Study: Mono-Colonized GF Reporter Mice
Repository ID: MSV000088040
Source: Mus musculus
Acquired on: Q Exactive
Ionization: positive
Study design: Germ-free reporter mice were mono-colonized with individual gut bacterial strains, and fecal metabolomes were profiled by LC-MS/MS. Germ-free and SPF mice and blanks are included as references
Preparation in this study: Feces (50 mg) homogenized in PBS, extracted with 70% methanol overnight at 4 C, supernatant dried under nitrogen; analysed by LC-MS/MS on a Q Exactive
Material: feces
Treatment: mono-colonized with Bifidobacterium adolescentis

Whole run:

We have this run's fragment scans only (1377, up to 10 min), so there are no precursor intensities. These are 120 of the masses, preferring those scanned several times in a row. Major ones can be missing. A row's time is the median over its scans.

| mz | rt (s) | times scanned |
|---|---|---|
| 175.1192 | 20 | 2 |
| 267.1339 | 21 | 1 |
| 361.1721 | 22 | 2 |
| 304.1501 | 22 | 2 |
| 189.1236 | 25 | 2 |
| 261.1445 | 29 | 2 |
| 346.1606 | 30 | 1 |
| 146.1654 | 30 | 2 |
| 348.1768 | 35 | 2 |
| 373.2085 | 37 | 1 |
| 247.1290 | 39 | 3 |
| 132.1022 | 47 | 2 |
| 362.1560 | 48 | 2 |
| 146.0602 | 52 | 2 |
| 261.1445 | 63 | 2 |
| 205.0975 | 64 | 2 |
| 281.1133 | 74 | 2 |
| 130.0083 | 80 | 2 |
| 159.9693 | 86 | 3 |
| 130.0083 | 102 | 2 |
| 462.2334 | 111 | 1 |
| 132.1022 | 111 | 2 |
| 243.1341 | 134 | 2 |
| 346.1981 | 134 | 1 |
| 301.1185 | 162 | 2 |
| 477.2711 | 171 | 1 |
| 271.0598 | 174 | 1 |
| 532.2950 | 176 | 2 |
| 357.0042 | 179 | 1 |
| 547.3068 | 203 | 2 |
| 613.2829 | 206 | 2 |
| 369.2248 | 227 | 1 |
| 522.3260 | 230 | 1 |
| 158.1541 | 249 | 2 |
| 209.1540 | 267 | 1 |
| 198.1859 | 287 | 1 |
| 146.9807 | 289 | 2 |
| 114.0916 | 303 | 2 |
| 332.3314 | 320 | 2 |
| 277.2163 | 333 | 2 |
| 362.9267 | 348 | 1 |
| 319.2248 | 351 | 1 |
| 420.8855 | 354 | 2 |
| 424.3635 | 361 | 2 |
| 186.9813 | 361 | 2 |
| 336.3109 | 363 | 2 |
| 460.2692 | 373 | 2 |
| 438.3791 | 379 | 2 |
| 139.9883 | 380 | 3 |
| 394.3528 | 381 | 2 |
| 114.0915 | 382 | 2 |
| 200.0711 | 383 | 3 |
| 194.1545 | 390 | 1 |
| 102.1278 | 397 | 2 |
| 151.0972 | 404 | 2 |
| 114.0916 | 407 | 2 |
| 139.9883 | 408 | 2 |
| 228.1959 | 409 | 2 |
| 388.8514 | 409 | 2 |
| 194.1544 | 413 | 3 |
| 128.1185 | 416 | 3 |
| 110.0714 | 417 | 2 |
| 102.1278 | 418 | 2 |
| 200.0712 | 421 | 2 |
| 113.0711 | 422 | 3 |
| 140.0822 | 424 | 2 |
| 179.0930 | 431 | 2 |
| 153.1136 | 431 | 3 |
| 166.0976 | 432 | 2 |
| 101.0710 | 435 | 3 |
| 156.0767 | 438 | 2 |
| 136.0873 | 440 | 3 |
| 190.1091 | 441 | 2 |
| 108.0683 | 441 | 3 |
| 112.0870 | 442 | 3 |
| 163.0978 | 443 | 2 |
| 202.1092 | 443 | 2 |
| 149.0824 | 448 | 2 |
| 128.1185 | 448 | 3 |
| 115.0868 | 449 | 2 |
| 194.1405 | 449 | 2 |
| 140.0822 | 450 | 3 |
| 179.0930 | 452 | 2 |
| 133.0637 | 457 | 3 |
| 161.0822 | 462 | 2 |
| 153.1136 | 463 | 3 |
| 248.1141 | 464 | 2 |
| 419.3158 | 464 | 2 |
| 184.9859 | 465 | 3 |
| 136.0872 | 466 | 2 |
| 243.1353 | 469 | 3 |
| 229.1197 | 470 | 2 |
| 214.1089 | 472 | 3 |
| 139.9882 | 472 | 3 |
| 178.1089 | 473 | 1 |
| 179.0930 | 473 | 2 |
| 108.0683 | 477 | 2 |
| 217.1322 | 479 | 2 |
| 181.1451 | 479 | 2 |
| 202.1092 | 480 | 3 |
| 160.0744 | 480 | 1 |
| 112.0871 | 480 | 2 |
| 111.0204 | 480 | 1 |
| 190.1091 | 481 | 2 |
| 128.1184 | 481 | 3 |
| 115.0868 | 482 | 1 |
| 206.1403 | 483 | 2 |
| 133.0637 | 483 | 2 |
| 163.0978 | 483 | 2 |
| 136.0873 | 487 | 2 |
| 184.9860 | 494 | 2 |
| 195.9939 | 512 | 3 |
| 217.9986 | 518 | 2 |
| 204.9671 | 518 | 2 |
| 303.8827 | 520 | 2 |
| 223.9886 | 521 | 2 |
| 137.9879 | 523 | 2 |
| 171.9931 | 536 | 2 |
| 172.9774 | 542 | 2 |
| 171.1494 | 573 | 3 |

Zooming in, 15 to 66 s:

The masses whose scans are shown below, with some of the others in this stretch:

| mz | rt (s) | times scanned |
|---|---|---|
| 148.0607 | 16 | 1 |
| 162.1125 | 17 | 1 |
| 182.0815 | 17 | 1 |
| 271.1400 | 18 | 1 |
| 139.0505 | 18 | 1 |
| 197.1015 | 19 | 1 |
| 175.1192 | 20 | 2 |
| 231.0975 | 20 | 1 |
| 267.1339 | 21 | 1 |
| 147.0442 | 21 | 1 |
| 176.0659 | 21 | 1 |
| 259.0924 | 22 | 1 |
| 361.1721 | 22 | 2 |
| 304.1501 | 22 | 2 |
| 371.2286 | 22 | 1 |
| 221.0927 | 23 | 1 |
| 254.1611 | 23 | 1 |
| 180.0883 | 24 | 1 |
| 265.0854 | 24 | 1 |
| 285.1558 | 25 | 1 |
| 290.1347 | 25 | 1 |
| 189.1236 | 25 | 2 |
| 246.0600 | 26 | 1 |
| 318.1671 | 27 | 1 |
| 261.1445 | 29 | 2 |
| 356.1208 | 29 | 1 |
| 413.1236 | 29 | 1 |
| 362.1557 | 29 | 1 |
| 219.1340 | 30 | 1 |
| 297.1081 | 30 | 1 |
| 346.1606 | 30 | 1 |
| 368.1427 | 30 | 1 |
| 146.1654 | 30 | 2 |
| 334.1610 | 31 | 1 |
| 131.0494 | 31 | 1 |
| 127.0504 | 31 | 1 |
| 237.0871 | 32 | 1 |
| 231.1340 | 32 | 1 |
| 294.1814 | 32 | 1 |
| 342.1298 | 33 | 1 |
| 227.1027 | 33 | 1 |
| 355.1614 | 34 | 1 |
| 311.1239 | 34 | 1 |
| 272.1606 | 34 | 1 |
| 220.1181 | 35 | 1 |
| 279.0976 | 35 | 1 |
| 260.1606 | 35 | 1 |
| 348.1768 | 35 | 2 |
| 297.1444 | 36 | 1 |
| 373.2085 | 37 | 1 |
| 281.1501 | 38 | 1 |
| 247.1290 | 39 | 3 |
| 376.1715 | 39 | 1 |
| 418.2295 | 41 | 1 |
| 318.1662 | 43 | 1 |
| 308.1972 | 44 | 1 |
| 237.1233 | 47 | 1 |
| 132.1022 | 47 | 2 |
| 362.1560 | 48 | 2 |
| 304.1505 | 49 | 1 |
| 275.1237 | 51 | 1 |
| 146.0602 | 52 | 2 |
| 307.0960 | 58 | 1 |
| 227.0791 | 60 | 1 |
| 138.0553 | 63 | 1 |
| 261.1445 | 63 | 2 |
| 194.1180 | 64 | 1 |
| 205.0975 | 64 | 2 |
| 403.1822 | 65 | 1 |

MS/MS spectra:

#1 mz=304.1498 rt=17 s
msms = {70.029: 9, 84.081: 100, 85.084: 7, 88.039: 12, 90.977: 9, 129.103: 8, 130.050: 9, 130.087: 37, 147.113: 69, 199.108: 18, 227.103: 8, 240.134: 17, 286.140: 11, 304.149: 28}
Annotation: Likely formula C12H21N3O6 ([M+H]+, ion C12H22N3O6+). Likely class: Carboxylic acids and derivatives.
Peak formulas, by exact mass: m/z 70.029 C3H4NO+ | m/z 84.081 C5H10N+ | m/z 88.039 C3H6NO2+ | m/z 129.103 C6H13N2O+ | m/z 130.050 C5H8NO3+ | m/z 130.087 C6H12NO2+ | m/z 147.113 C6H15N2O2+ | m/z 199.108 C9H15N2O3+ | m/z 227.103 C10H15N2O4+ loss of C2H7NO2 | m/z 240.134 C11H18N3O3+ loss of CH2O2 + H2O | m/z 286.140 C12H20N3O5+ loss of H2O | m/z 304.149 C12H22N3O6+ precursor

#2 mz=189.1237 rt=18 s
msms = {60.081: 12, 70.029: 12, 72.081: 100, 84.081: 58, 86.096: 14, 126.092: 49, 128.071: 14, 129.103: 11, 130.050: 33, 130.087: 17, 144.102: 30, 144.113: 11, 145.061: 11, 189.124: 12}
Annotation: Likely formula C8H16N2O3 ([M+H]+, ion C8H17N2O3+). Likely class: Carboxylic acids and derivatives.
Ranked candidates for C8H16N2O3 [M+H]+: N-alpha-acetyllysine, CC(=O)NC(CCCCN)C(=O)O 9% | CC(C)NC(=O)CCC(N)C(=O)O 3% | none of these 88%
Peak formulas, by exact mass: m/z 60.081 C3H10N+ | m/z 70.029 C3H4NO+ | m/z 72.081 C4H10N+ | m/z 84.081 C5H10N+ | m/z 86.096 C5H12N+ | m/z 126.092 C7H12NO+ loss of CH5NO2 | m/z 128.071 C6H10NO2+ loss of C2H7NO | m/z 129.103 C6H13N2O+ loss of C2H4O2 | m/z 130.050 C5H8NO3+ loss of C3H9N | m/z 130.087 C6H12NO2+ loss of C2H5NO | m/z 144.102 C7H14NO2+ loss of CH3NO | m/z 145.061 C5H9N2O3+ loss of C3H8 | m/z 189.124 C8H17N2O3+ precursor

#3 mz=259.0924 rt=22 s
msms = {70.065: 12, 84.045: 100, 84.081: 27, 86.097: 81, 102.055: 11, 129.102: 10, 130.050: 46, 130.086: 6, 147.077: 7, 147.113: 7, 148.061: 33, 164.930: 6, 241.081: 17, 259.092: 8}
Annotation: The ion is C10H15N2O6+. Likely class: Carboxylic acids and derivatives.
Ranked candidates: PyroGlu-Glu, O=C(O)CCC(NC(=O)C1CCC(=O)N1)C(=O)O as [M+H]+ 16% | Glu-glu, NC(CCC(=O)O)C(=O)NC(CCC(=O)O)C(=O)O as [M+H-H2O]+ 5% | none of these 79%
Peak formulas, by exact mass: m/z 70.065 C4H8N+ | m/z 84.045 C4H6NO+ | m/z 84.081 C5H10N+ | m/z 86.097 C5H12N+ | m/z 102.055 C4H8NO2+ | m/z 129.102 C6H13N2O+ | m/z 130.050 C5H8NO3+ | m/z 130.086 C6H12NO2+ | m/z 147.077 C5H11N2O3+ | m/z 148.061 C5H10NO4+ | m/z 241.081 C10H13N2O5+ loss of H2O | m/z 259.092 C10H15N2O6+ precursor

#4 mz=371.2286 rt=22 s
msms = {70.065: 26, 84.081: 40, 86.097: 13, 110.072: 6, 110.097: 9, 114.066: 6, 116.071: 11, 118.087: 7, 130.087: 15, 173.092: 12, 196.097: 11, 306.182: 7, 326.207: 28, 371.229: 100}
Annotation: Precursor loses CH3NO to 326.207. Small ions: 173.092 C7H13N2O3+, 130.087 C6H12NO2+, 118.087 C5H12NO2+, 116.071 C5H10NO2+, 114.066 C4H8N3O+, 110.097 C7H12N+, 110.072 C5H8N3+, 86.097 C5H12N+, 84.081 C5H10N+, 70.065 C4H8N+.

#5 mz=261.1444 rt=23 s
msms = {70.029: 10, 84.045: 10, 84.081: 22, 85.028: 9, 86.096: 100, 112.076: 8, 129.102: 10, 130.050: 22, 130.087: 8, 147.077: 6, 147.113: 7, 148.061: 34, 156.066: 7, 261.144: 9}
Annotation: Level 3: C11H20N2O5 | [M+H]+ | Leu-Glu or isomer | CC(C)CC(N)C(=O)NC(CCC(=O)O)C(=O)O. (Carboxylic acids and derivatives).
Peak formulas, by exact mass: m/z 84.045 C4H6NO+ | m/z 84.081 C5H10N+ | m/z 85.028 C4H5O2+ | m/z 86.096 C5H12N+ | m/z 129.102 C6H13N2O+ | m/z 130.050 C5H8NO3+ | m/z 130.087 C6H12NO2+ | m/z 147.077 C5H11N2O3+ | m/z 147.113 C6H15N2O2+ | m/z 148.061 C5H10NO4+ | m/z 261.144 C11H21N2O5+ precursor

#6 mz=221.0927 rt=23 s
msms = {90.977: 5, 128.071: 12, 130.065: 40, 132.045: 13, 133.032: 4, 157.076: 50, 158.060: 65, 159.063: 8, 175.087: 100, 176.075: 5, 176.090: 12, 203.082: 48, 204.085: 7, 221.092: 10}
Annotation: Likely formula C11H12N2O3 ([M+H]+, ion C11H13N2O3+).
Ranked candidates for C11H12N2O3 [M+H]+: Oxindolylalanine, NC(CC1C(=O)Nc2ccccc21)C(=O)O 38% | 2-amino-3-(3-hydroxyindol-3-yl)propanoic acid, NC(CC1(O)C=Nc2ccccc21)C(=O)O 6% | O=CC1CC2(O)c3ccccc3NC2(O)N1 4% | none of these 52%
Peak formulas, by exact mass: m/z 128.071 C6H10NO2+ loss of C5H3NO | m/z 130.065 C9H8N+ loss of C2H5NO3 | m/z 132.045 C8H6NO+ loss of C3H7NO2 | m/z 157.076 C10H9N2+ loss of CH2O2 + H2O | m/z 158.060 C10H8NO+ loss of CH5NO2 | m/z 175.087 C10H11N2O+ loss of CH2O2 | m/z 203.082 C11H11N2O2+ loss of H2O | m/z 221.092 C11H13N2O3+ precursor

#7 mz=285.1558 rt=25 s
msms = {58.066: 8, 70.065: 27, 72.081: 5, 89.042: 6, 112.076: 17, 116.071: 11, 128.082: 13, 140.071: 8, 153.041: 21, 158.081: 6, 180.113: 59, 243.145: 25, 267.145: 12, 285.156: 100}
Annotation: Likely formula C12H20N4O4 ([M+H]+, ion C12H21N4O4+). Likely class: Carboxylic acids and derivatives.
Peak formulas, by exact mass: m/z 58.066 C3H8N+ | m/z 70.065 C4H8N+ | m/z 72.081 C4H10N+ | m/z 112.076 C6H10NO+ | m/z 116.071 C5H10NO2+ | m/z 128.082 C5H10N3O+ | m/z 140.071 C7H10NO2+ | m/z 153.041 C5H5N4O2+ | m/z 158.081 C7H12NO3+ | m/z 180.113 C9H14N3O+ | m/z 243.145 C10H19N4O3+ loss of C2H2O | m/z 267.145 C12H19N4O3+ loss of H2O | m/z 285.156 C12H21N4O4+ precursor

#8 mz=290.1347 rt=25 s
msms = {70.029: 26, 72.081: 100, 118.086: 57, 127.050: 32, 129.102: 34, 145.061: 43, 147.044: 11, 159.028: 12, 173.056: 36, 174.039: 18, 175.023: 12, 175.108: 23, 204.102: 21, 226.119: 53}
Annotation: Likely formula C11H19N3O6 ([M+H]+, ion C11H20N3O6+).
Ranked candidates for C11H19N3O6 [M+H]+: Asp-Gly-Val, CC(C)C(NC(=O)CNC(=O)C(N)CC(=O)O)C(=O)O 14% | CC(C)C(NC(=O)CNC(=O)CC(N)C(=O)O)C(=O)O (in silico) 4% | none of these 82%
Peak formulas, by exact mass: m/z 70.029 C3H4NO+ | m/z 72.081 C4H10N+ | m/z 118.086 C5H12NO2+ | m/z 127.050 C5H7N2O2+ | m/z 129.102 C6H13N2O+ | m/z 145.061 C5H9N2O3+ | m/z 147.044 C9H7O2+ | m/z 159.028 C4H5N3O4+• | m/z 173.056 C6H9N2O4+ | m/z 175.023 C4H5N3O5+• | m/z 175.108 C7H15N2O3+ | m/z 226.119 C10H16N3O3+ loss of CH2O2 + H2O

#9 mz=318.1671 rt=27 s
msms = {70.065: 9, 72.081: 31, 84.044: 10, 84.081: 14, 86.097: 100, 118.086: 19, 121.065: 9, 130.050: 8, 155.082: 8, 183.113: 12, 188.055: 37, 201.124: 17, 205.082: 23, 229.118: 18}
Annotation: Likely formula C13H23N3O6 ([M+H]+, ion C13H24N3O6+).
Peak formulas, by exact mass: m/z 70.065 C4H8N+ | m/z 72.081 C4H10N+ | m/z 84.044 C4H6NO+ | m/z 84.081 C5H10N+ | m/z 86.097 C5H12N+ | m/z 118.086 C5H12NO2+ | m/z 121.065 C8H9O+ | m/z 130.050 C5H8NO3+ | m/z 155.082 C7H11N2O2+ | m/z 183.113 C9H15N2O2+ | m/z 188.055 C7H10NO5+ | m/z 201.124 C9H17N2O3+ | m/z 205.082 C7H13N2O5+ | m/z 229.118 C10H17N2O4+ loss of C3H7NO2

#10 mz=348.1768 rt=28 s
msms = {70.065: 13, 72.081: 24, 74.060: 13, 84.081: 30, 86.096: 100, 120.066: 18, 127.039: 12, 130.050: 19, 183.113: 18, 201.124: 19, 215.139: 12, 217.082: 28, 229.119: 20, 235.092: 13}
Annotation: Likely formula C14H25N3O7 ([M+H]+, ion C14H26N3O7+).
Ranked candidates for C14H25N3O7 [M+H]+: Leu-Asp-Thr, CC(C)CC(N)C(=O)NC(CC(=O)O)C(=O)NC(C(=O)O)C(C)O 19% | Ile-Asp-Thr, CCC(C)C(N)C(=O)NC(CC(=O)O)C(=O)NC(C(=O)O)C(C)O 7% | none of these 74%
Peak formulas, by exact mass: m/z 70.065 C4H8N+ | m/z 72.081 C4H10N+ | m/z 74.060 C3H8NO+ | m/z 84.081 C5H10N+ | m/z 86.096 C5H12N+ | m/z 120.066 C4H10NO3+ | m/z 127.039 C6H7O3+ | m/z 130.050 C5H8NO3+ | m/z 183.113 C9H15N2O2+ | m/z 201.124 C9H17N2O3+ | m/z 215.139 C10H19N2O3+ | m/z 217.082 C8H13N2O5+ | m/z 229.119 C10H17N2O4+ | m/z 235.092 C8H15N2O6+

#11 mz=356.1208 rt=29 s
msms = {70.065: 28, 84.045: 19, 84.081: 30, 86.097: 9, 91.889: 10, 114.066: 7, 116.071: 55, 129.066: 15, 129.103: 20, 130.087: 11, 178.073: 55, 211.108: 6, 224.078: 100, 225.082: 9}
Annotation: Likely formula C13H17N5O7 ([M+H]+, ion C13H18N5O7+). Likely class: Purine nucleosides.
Ranked candidates for C13H17N5O7 [M+H]+: CC(Nc1nc(O)c2ncn(C3OC(CO)C(O)C3O)c2n1)C(=O)O 39% | CC(C(=O)O)C12N=CN(C3OC(CO)C(O)C3O)C1=NC(=N)NC2=O 4% | none of these 57%
Peak formulas, by exact mass: m/z 70.065 C4H8N+ | m/z 84.045 C4H6NO+ | m/z 84.081 C5H10N+ | m/z 86.097 C5H12N+ | m/z 114.066 C4H8N3O+ | m/z 116.071 C5H10NO2+ | m/z 129.066 C5H9N2O2+ | m/z 129.103 C6H13N2O+ | m/z 130.087 C6H12NO2+ | m/z 178.073 C7H8N5O+ | m/z 211.108 C10H15N2O3+ | m/z 224.078 C8H10N5O3+

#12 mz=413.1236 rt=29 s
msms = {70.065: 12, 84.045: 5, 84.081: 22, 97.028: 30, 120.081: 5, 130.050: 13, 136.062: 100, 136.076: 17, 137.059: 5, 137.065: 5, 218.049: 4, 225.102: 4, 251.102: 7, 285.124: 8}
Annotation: Likely formula C15H20N6O6S ([M+H]+, ion C15H21N6O6S+).
Ranked candidates for C15H20N6O6S [M+H]+: CC(=O)NC(CSCC1OC(n2cnc3c(N)ncnc32)C(O)C1O)C(=O)O (in silico) 16% | none of these 84%
Peak formulas, by exact mass: m/z 70.065 C4H8N+ | m/z 84.045 C4H6NO+ | m/z 84.081 C5H10N+ | m/z 97.028 C5H5O2+ | m/z 120.081 C8H10N+ | m/z 130.050 C5H8NO3+ | m/z 136.062 C5H6N5+ | m/z 136.076 C8H10NO+ | m/z 137.059 C8H9O2+ | m/z 218.049 C8H12NO4S+ | m/z 251.102 C12H15N2O4+

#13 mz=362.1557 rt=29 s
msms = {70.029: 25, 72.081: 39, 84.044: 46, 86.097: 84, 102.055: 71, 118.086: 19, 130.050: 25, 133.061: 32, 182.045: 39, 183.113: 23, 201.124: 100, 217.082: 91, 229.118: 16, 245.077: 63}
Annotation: Likely formula C14H23N3O8 ([M+H]+, ion C14H24N3O8+).
Ranked candidates for C14H23N3O8 [M+H]+: Asp-Glu-Val, CC(C)C(NC(=O)C(CCC(=O)O)NC(=O)C(N)CC(=O)O)C(=O)O 45% | none of these 55%
Peak formulas, by exact mass: m/z 70.029 C3H4NO+ | m/z 72.081 C4H10N+ | m/z 84.044 C4H6NO+ | m/z 86.097 C5H12N+ | m/z 102.055 C4H8NO2+ | m/z 118.086 C5H12NO2+ | m/z 130.050 C5H8NO3+ | m/z 133.061 C4H9N2O3+ | m/z 182.045 C8H8NO4+ | m/z 183.113 C9H15N2O2+ | m/z 201.124 C9H17N2O3+ | m/z 217.082 C8H13N2O5+ | m/z 229.118 C10H17N2O4+ | m/z 245.077 C9H13N2O6+

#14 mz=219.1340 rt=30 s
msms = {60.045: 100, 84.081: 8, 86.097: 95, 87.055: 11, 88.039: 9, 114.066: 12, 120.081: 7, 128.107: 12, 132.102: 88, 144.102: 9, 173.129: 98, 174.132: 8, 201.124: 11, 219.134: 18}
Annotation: Neutral formula C9H18N2O4 ([M+H]+); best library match Serylleucine, SMILES CC(C)CC(NC(=O)C(N)CO)C(=O)O. Ambiguous: Ser-Ile (CCC(C)C(NC(=O)C(N)CO)C(=O)O) fits too. (Organic acids and derivatives / Carboxylic acids and derivatives).
Peak formulas, by exact mass: m/z 60.045 C2H6NO+ | m/z 84.081 C5H10N+ | m/z 86.097 C5H12N+ | m/z 87.055 C3H7N2O+ | m/z 128.107 C7H14NO+ loss of C2H5NO3 | m/z 132.102 C6H14NO2+ loss of C3H5NO2 | m/z 144.102 C7H14NO2+ loss of C2H5NO2 | m/z 173.129 C8H17N2O2+ loss of CH2O2 | m/z 201.124 C9H17N2O3+ loss of H2O | m/z 219.134 C9H19N2O4+ precursor

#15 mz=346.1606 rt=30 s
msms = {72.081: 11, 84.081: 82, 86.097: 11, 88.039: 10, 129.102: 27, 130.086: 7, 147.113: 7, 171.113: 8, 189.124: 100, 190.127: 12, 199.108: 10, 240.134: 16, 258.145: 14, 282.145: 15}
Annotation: Likely formula C14H23N3O7 ([M+H]+, ion C14H24N3O7+).
Ranked candidates for C14H23N3O7 [M+H]+: CC(=O)NCCCCC(NC(=O)C(CC(=O)O)NC(C)=O)C(=O)O (in silico) 15% | none of these 85%
Peak formulas, by exact mass: m/z 72.081 C4H10N+ | m/z 84.081 C5H10N+ | m/z 86.097 C5H12N+ | m/z 88.039 C3H6NO2+ | m/z 129.102 C6H13N2O+ | m/z 130.086 C6H12NO2+ | m/z 147.113 C6H15N2O2+ | m/z 171.113 C8H15N2O2+ | m/z 189.124 C8H17N2O3+ | m/z 199.108 C9H15N2O3+ | m/z 240.134 C11H18N3O3+ | m/z 258.145 C11H20N3O4+ loss of C3H4O3 | m/z 282.145 C13H20N3O4+ loss of CH2O2 + H2O

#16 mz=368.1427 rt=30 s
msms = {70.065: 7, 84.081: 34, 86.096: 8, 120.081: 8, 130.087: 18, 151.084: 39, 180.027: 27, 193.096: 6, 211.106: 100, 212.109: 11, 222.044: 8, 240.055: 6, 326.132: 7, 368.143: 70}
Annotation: Comes out with scan 15, and together they fit one molecule, C14H23N3O7, as [M+H]+ there and [M+Na]+ here. That would make the ion C14H23N3NaO7+.
Peak formulas, by exact mass: m/z 70.065 C4H8N+ | m/z 84.081 C5H10N+ | m/z 86.096 C5H12N+ | m/z 120.081 C8H10N+ | m/z 130.087 C6H12NO2+ | m/z 151.084 C6H12N2NaO+ | m/z 180.027 C6H7NNaO4+ | m/z 193.096 C8H14N2NaO2+ | m/z 211.106 C8H16N2NaO3+ | m/z 326.132 C12H21N3NaO6+ loss of C2H2O | m/z 368.143 C14H23N3NaO7+ precursor

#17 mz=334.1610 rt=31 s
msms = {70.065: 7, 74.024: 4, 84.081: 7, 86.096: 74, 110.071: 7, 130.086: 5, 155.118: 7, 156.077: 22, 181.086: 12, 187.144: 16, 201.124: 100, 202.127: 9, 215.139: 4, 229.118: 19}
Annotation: Likely formula C13H23N3O7 ([M+H]+, ion C13H24N3O7+).
Peak formulas, by exact mass: m/z 70.065 C4H8N+ | m/z 74.024 C2H4NO2+ | m/z 84.081 C5H10N+ | m/z 86.096 C5H12N+ | m/z 110.071 C5H8N3+ | m/z 130.086 C6H12NO2+ | m/z 155.118 C8H15N2O+ | m/z 156.077 C6H10N3O2+ | m/z 181.086 C10H13O3+ | m/z 187.144 C9H19N2O2+ | m/z 201.124 C9H17N2O3+ | m/z 215.139 C10H19N2O3+ | m/z 229.118 C10H17N2O4+

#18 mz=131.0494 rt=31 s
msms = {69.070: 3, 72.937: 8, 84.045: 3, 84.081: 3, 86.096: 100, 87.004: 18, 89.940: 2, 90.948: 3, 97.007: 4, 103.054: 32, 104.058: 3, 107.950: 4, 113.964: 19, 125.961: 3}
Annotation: Precursor loses CO to 103.054. Small ions: 103.054 C8H7+.

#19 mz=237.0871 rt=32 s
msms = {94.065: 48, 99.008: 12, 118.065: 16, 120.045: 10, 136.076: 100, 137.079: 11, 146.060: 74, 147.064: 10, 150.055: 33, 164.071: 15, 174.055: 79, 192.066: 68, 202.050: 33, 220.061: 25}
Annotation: Putatively Formylkynurenine (C11H12N2O4, [M+H]+): NC(CC(=O)c1ccccc1NC=O)C(=O)O. Compound class: Organooxygen compounds.
Peak formulas, by exact mass: m/z 94.065 C6H8N+ | m/z 99.008 C4H3O3+ | m/z 118.065 C8H8N+ | m/z 120.045 C7H6NO+ (*c1ccccc1NC=O) | m/z 136.076 C8H10NO+ | m/z 146.060 C9H8NO+ loss of C2H5NO3 | m/z 150.055 C8H8NO2+ (*C(=O)c1ccccc1NC=O) | m/z 164.071 C9H10NO2+ (*CC(=O)c1ccccc1NC=O) | m/z 174.055 C10H8NO2+ loss of CH5NO2 | m/z 192.066 C10H10NO3+ loss of CH3NO | m/z 202.050 C11H8NO3+ loss of H2O + NH3 | m/z 220.061 C11H10NO4+ loss of NH3

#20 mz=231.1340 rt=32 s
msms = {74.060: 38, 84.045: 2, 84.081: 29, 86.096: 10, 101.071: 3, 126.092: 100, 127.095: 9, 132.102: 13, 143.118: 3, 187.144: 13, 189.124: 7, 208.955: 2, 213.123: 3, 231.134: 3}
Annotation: [M+H]+ of C10H18N2O4, probably N,N'-Diacetyl-lysine, CC(=O)NCCCCC(NC(C)=O)C(=O)O. Likely class: Carboxylic acids and derivatives.
Ranked candidates for C10H18N2O4 [M+H]+: N,N'-Diacetyl-lysine, CC(=O)NCCCCC(NC(C)=O)C(=O)O 75% | none of these 25%
Peak formulas, by exact mass: m/z 74.060 C3H8NO+ | m/z 84.081 C5H10N+ | m/z 86.096 C5H12N+ | m/z 126.092 C7H12NO+ | m/z 132.102 C6H14NO2+ loss of C4H5NO2 | m/z 187.144 C9H19N2O2+ loss of CO2 | m/z 189.124 C8H17N2O3+ loss of C2H2O | m/z 231.134 C10H19N2O4+ precursor

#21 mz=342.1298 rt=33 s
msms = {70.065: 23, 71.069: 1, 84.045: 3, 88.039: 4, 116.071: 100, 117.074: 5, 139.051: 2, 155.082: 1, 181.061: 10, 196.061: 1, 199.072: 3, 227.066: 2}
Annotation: Likely formula C14H19N3O7 ([M+H]+, ion C14H20N3O7+).
Ranked candidates: O=C(O)CC(NC(=O)C1CCC(=O)N1)C(=O)N1CCCC1C(=O)O as [M+H]+ (in silico) 21% | Glu-Asp-Pro, NC(CCC(=O)O)C(=O)NC(CC(=O)O)C(=O)N1CCCC1C(=O)O as [M+H-H2O]+ 3% | none of these 76%
Peak formulas, by exact mass: m/z 70.065 C4H8N+ | m/z 88.039 C3H6NO2+ | m/z 116.071 C5H10NO2+ | m/z 181.061 C8H9N2O3+

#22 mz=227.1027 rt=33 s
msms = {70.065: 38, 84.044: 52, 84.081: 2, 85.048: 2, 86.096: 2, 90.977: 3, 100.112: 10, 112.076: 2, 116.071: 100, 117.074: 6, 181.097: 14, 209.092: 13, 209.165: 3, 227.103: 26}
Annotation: [M+H]+, C10H14N2O4, N1C(=O)CCC1C(=O)N1CCCC1C(=O)O, PyroGlu-Pro [level 2]. (Organic acids and derivatives / Carboxylic acids and derivatives).
Peak formulas, by exact mass: m/z 70.065 C4H8N+ pyrrolinium (proline/pyrrolidine immonium) | m/z 84.044 C4H6NO+ (*C1CCC(=O)N1) | m/z 84.081 C5H10N+ | m/z 86.096 C5H12N+ | m/z 116.071 C5H10NO2+ | m/z 181.097 C9H13N2O2+ loss of CH2O2 | m/z 209.092 C10H13N2O3+ loss of H2O | m/z 227.103 C10H15N2O4+ precursor

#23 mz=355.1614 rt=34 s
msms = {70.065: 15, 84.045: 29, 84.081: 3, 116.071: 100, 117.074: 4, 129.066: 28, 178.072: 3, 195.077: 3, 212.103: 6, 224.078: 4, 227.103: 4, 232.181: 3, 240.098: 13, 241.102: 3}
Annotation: Likely formula C15H22N4O6 ([M+H]+, ion C15H23N4O6+). Likely class: Polypeptides.
Ranked candidates for C15H22N4O6 [M+H]+: NC(=O)CCC(NC(=O)C1CCC(=O)N1)C(=O)N1CCCC1C(=O)O (in silico) 22% | none of these 78%
Peak formulas, by exact mass: m/z 70.065 C4H8N+ | m/z 84.045 C4H6NO+ | m/z 116.071 C5H10NO2+ | m/z 129.066 C5H9N2O2+ | m/z 212.103 C9H14N3O3+ | m/z 227.103 C10H15N2O4+ | m/z 240.098 C10H14N3O4+

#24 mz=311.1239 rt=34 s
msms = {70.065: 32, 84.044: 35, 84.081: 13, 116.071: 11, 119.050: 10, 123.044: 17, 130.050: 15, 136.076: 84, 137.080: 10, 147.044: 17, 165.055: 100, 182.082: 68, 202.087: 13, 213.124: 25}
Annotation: [M+H]+ of C14H18N2O6. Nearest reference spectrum Glutamyltyrosine, C(c1ccc(O)cc1)C(N=C(O)CCC(N)C(=O)O)C(=O)O; the fit is partial, so an isomer is as likely. (Organic acids and derivatives > Carboxylic acids and derivatives).
Peak formulas, by exact mass: m/z 84.044 C4H6NO+ | m/z 119.050 C8H7O+ | m/z 123.044 C7H7O2+ | m/z 130.050 C5H8NO3+ | m/z 136.076 C8H10NO+ | m/z 147.044 C9H7O2+ | m/z 165.055 C9H9O3+ | m/z 182.082 C9H12NO3+ | m/z 202.087 C12H12NO2+

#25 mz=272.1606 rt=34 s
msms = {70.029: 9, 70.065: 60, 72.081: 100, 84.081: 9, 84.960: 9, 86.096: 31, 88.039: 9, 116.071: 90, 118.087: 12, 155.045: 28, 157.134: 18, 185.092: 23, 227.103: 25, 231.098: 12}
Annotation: Likely formula C12H21N3O4 ([M+H]+, ion C12H22N3O4+).
Peak formulas, by exact mass: m/z 70.029 C3H4NO+ | m/z 70.065 C4H8N+ | m/z 72.081 C4H10N+ | m/z 84.081 C5H10N+ | m/z 86.096 C5H12N+ | m/z 88.039 C3H6NO2+ | m/z 116.071 C5H10NO2+ | m/z 118.087 C5H12NO2+ | m/z 155.045 C6H7N2O3+ | m/z 157.134 C8H17N2O+ | m/z 185.092 C8H13N2O3+ loss of C4H9NO | m/z 227.103 C10H15N2O4+ loss of C2H7N

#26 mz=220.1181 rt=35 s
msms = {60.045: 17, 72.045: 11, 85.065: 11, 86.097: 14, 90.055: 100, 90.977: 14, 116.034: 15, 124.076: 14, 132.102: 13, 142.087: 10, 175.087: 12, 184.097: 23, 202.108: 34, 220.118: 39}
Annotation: [M+H]+ of C9H17NO5. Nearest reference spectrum pantothenic acid, CC(C)(CO)C(O)C(=O)NCCC(=O)O; the fit is partial, so an isomer is as likely. (Organooxygen compounds).
Peak formulas, by exact mass: m/z 72.045 C3H6NO+ | m/z 85.065 C5H9O+ | m/z 86.097 C5H12N+ | m/z 90.055 C3H8NO2+ | m/z 116.034 C4H6NO3+ | m/z 124.076 C7H10NO+ | m/z 142.087 C7H12NO2+ loss of C2H6O3 | m/z 184.097 C9H14NO3+ loss of 2 H2O | m/z 202.108 C9H16NO4+ loss of H2O | m/z 220.118 C9H18NO5+ precursor

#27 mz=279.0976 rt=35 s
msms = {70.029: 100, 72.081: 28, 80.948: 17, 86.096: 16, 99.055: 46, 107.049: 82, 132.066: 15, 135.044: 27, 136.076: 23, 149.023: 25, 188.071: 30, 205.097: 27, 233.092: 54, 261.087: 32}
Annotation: Likely formula C13H14N2O5 ([M+H]+, ion C13H15N2O5+). Likely class: Carboxylic acids and derivatives.
Ranked candidates for C13H14N2O5 [M+H]+: O=C(O)CC1NC(=O)C(Cc2ccc(O)cc2)NC1=O (in silico) 13% | none of these 87%
Peak formulas, by exact mass: m/z 70.029 C3H4NO+ | m/z 72.081 C4H10N+ | m/z 99.055 C4H7N2O+ | m/z 107.049 C7H7O+ | m/z 132.066 C5H10NO3+ | m/z 135.044 C8H7O2+ | m/z 136.076 C8H10NO+ | m/z 149.023 C8H5O3+ | m/z 188.071 C11H10NO2+ loss of C2H5NO3 | m/z 205.097 C11H13N2O2+ loss of C2H2O3 | m/z 233.092 C12H13N2O3+ loss of CH2O2 | m/z 261.087 C13H13N2O4+ loss of H2O

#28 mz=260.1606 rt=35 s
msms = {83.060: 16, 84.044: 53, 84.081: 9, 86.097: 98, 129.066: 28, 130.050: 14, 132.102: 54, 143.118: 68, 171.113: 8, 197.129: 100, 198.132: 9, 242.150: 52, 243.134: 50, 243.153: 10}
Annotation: Likely formula C11H21N3O4 ([M+H]+, ion C11H22N3O4+). Likely class: Carboxylic acids and derivatives.
Ranked candidates for C11H21N3O4 [M+H]+: Gln-Ile, CCC(C)C(NC(=O)C(N)CCC(N)=O)C(=O)O 13% | Gln-Leu, CC(C)CC(NC(=O)C(N)CCC(N)=O)C(=O)O 4% | none of these 83%
Peak formulas, by exact mass: m/z 83.060 C4H7N2+ | m/z 84.044 C4H6NO+ | m/z 84.081 C5H10N+ | m/z 86.097 C5H12N+ | m/z 129.066 C5H9N2O2+ | m/z 130.050 C5H8NO3+ | m/z 132.102 C6H14NO2+ | m/z 143.118 C7H15N2O+ | m/z 171.113 C8H15N2O2+ loss of C3H7NO2 | m/z 197.129 C10H17N2O2+ loss of CH5NO2 | m/z 242.150 C11H20N3O3+ loss of H2O | m/z 243.134 C11H19N2O4+ loss of NH3

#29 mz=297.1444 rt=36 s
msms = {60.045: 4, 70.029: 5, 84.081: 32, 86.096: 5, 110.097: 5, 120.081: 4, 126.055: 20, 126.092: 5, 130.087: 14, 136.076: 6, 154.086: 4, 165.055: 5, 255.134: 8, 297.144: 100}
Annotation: Likely formula C14H20N2O5 ([M+H]+, ion C14H21N2O5+). Likely class: Carboxylic acids and derivatives.
Ranked candidates: CC(=O)NC(CCCCn1cc(O)c(=O)cc1C)C(=O)O as [M+H]+ (in silico) 7% | CC(=O)NC(CCCC[n+]1cc(O)cc(CO)c1)C(=O)O as [M]+ 4% | CC(=O)NC(CCCCn1ccc(=O)c(O)c1C)C(=O)O as [M+H]+ (in silico) 4% | none of these 85%
Peak formulas, by exact mass: m/z 60.045 C2H6NO+ | m/z 70.029 C3H4NO+ | m/z 84.081 C5H10N+ | m/z 86.096 C5H12N+ | m/z 110.097 C7H12N+ | m/z 120.081 C8H10N+ | m/z 126.055 C6H8NO2+ | m/z 126.092 C7H12NO+ | m/z 130.087 C6H12NO2+ | m/z 136.076 C8H10NO+ | m/z 154.086 C8H12NO2+ | m/z 165.055 C9H9O3+ | m/z 255.134 C12H19N2O4+ loss of C2H2O | m/z 297.144 C14H21N2O5+ precursor

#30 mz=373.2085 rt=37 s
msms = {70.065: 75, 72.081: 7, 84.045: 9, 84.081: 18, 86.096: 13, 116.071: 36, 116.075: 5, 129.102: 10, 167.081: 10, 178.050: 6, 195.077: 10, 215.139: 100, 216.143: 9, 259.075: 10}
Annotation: Likely formula C16H28N4O6 ([M+H]+, ion C16H29N4O6+).
Peak formulas, by exact mass: m/z 70.065 C4H8N+ | m/z 72.081 C4H10N+ | m/z 84.045 C4H6NO+ | m/z 84.081 C5H10N+ | m/z 86.096 C5H12N+ | m/z 116.071 C5H10NO2+ | m/z 129.102 C6H13N2O+ | m/z 167.081 C8H11N2O2+ | m/z 178.050 C9H8NO3+ | m/z 195.077 C9H11N2O3+ | m/z 215.139 C10H19N2O3+

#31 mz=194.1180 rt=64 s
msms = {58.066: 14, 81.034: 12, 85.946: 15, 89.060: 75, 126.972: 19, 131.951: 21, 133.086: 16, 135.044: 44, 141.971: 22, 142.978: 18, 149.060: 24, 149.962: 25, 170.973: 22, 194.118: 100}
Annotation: Likely formula C11H15NO2 ([M+H]+, ion C11H16NO2+).

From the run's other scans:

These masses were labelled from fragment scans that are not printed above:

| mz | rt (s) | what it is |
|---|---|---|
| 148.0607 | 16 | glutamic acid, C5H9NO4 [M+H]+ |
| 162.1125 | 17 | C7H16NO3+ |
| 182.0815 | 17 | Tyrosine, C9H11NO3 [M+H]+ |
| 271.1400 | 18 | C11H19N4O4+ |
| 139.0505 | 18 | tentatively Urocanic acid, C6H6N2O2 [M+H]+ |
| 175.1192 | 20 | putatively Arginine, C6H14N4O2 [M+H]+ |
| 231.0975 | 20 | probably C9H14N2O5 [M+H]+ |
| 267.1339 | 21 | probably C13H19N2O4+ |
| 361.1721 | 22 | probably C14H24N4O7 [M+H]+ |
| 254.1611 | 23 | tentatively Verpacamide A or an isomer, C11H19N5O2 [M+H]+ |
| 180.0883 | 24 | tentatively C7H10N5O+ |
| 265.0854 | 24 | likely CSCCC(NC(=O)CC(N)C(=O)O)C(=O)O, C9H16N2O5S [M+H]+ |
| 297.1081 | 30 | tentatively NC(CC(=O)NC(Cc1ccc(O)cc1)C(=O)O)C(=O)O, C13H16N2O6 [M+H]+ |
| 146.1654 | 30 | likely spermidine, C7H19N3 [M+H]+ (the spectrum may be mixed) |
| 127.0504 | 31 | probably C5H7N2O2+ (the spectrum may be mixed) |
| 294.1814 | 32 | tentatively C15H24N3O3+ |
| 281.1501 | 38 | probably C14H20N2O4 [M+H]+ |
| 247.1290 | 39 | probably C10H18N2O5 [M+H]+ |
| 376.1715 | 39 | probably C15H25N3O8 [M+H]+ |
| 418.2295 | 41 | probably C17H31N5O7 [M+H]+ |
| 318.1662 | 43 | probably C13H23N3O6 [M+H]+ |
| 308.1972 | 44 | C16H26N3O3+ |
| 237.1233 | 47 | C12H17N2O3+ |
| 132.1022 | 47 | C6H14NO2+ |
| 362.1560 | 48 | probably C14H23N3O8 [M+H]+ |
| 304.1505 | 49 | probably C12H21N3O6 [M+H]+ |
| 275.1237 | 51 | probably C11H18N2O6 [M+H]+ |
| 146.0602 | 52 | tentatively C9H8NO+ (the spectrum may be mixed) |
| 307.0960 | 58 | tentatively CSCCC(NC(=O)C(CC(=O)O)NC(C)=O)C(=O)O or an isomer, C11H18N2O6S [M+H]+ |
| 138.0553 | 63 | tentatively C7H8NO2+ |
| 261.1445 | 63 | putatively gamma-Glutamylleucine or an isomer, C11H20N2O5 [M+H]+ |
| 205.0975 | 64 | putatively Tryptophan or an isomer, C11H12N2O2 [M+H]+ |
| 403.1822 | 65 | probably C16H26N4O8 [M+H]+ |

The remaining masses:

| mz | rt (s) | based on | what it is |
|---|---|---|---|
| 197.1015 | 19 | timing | probably [M+Na]+ of the molecule that gives 175.1192 (putatively Arginine) |
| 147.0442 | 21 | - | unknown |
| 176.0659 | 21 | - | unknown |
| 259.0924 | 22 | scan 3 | C10H15N2O6+ |
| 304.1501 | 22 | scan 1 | probably C12H21N3O6 [M+H]+ |
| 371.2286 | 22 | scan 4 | unknown |
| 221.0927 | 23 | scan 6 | probably C11H12N2O3 [M+H]+ |
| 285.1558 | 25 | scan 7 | probably C12H20N4O4 [M+H]+ |
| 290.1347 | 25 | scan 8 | probably C11H19N3O6 [M+H]+ |
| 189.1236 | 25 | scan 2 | probably C8H16N2O3 [M+H]+ |
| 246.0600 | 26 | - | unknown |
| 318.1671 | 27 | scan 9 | probably C13H23N3O6 [M+H]+ |
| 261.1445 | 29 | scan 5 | tentatively Leu-Glu or an isomer, C11H20N2O5 [M+H]+ |
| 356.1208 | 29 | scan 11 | probably C13H17N5O7 [M+H]+ |
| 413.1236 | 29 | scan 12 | probably C15H20N6O6S [M+H]+ |
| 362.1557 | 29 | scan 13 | probably C14H23N3O8 [M+H]+ |
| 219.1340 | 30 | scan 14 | putatively Serylleucine or an isomer, C9H18N2O4 [M+H]+ |
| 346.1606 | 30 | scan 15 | probably C14H23N3O7 [M+H]+ |
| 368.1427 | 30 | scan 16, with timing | probably [M+Na]+ of the molecule that gives 346.1606 (C14H23N3O7) |
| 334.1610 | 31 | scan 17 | probably C13H23N3O7 [M+H]+ |
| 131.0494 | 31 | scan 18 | unknown |
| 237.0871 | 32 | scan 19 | putatively Formylkynurenine, C11H12N2O4 [M+H]+ |
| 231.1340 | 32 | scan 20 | likely N,N'-Diacetyl-lysine, C10H18N2O4 [M+H]+ |
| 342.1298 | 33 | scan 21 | probably C14H19N3O7 [M+H]+ |
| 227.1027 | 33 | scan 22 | putatively PyroGlu-Pro, C10H14N2O4 [M+H]+ |
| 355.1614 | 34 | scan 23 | probably C15H22N4O6 [M+H]+ |
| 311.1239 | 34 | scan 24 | tentatively Glutamyltyrosine or an isomer, C14H18N2O6 [M+H]+ |
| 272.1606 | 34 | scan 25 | probably C12H21N3O4 [M+H]+ |
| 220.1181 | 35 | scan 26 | tentatively pantothenic acid or an isomer, C9H17NO5 [M+H]+ |
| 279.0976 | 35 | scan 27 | probably C13H14N2O5 [M+H]+ |
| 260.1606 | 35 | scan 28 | probably C11H21N3O4 [M+H]+ |
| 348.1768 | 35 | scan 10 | probably C14H25N3O7 [M+H]+ |
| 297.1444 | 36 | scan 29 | probably C14H20N2O5 [M+H]+ |
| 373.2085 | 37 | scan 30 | probably C16H28N4O6 [M+H]+ |
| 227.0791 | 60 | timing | probably [M+Na]+ of the molecule that gives 205.0975 (putatively Tryptophan or an isomer) |
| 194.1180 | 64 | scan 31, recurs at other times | probably C11H15NO2 [M+H]+ (perhaps background, or a peak's tail) |

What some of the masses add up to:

- At 20 s, 2 masses probably come from one molecule, putatively Arginine (C6H14N4O2): 175.1192 [M+H]+ and 197.1015 [M+Na]+.
- At 30 s, 2 masses probably come from one molecule, C14H23N3O7: 346.1606 [M+H]+ and 368.1427 [M+Na]+.
- At 64 s, 2 masses probably come from one molecule, putatively Tryptophan or an isomer (C11H12N2O2): 205.0975 [M+H]+ and 227.0791 [M+Na]+.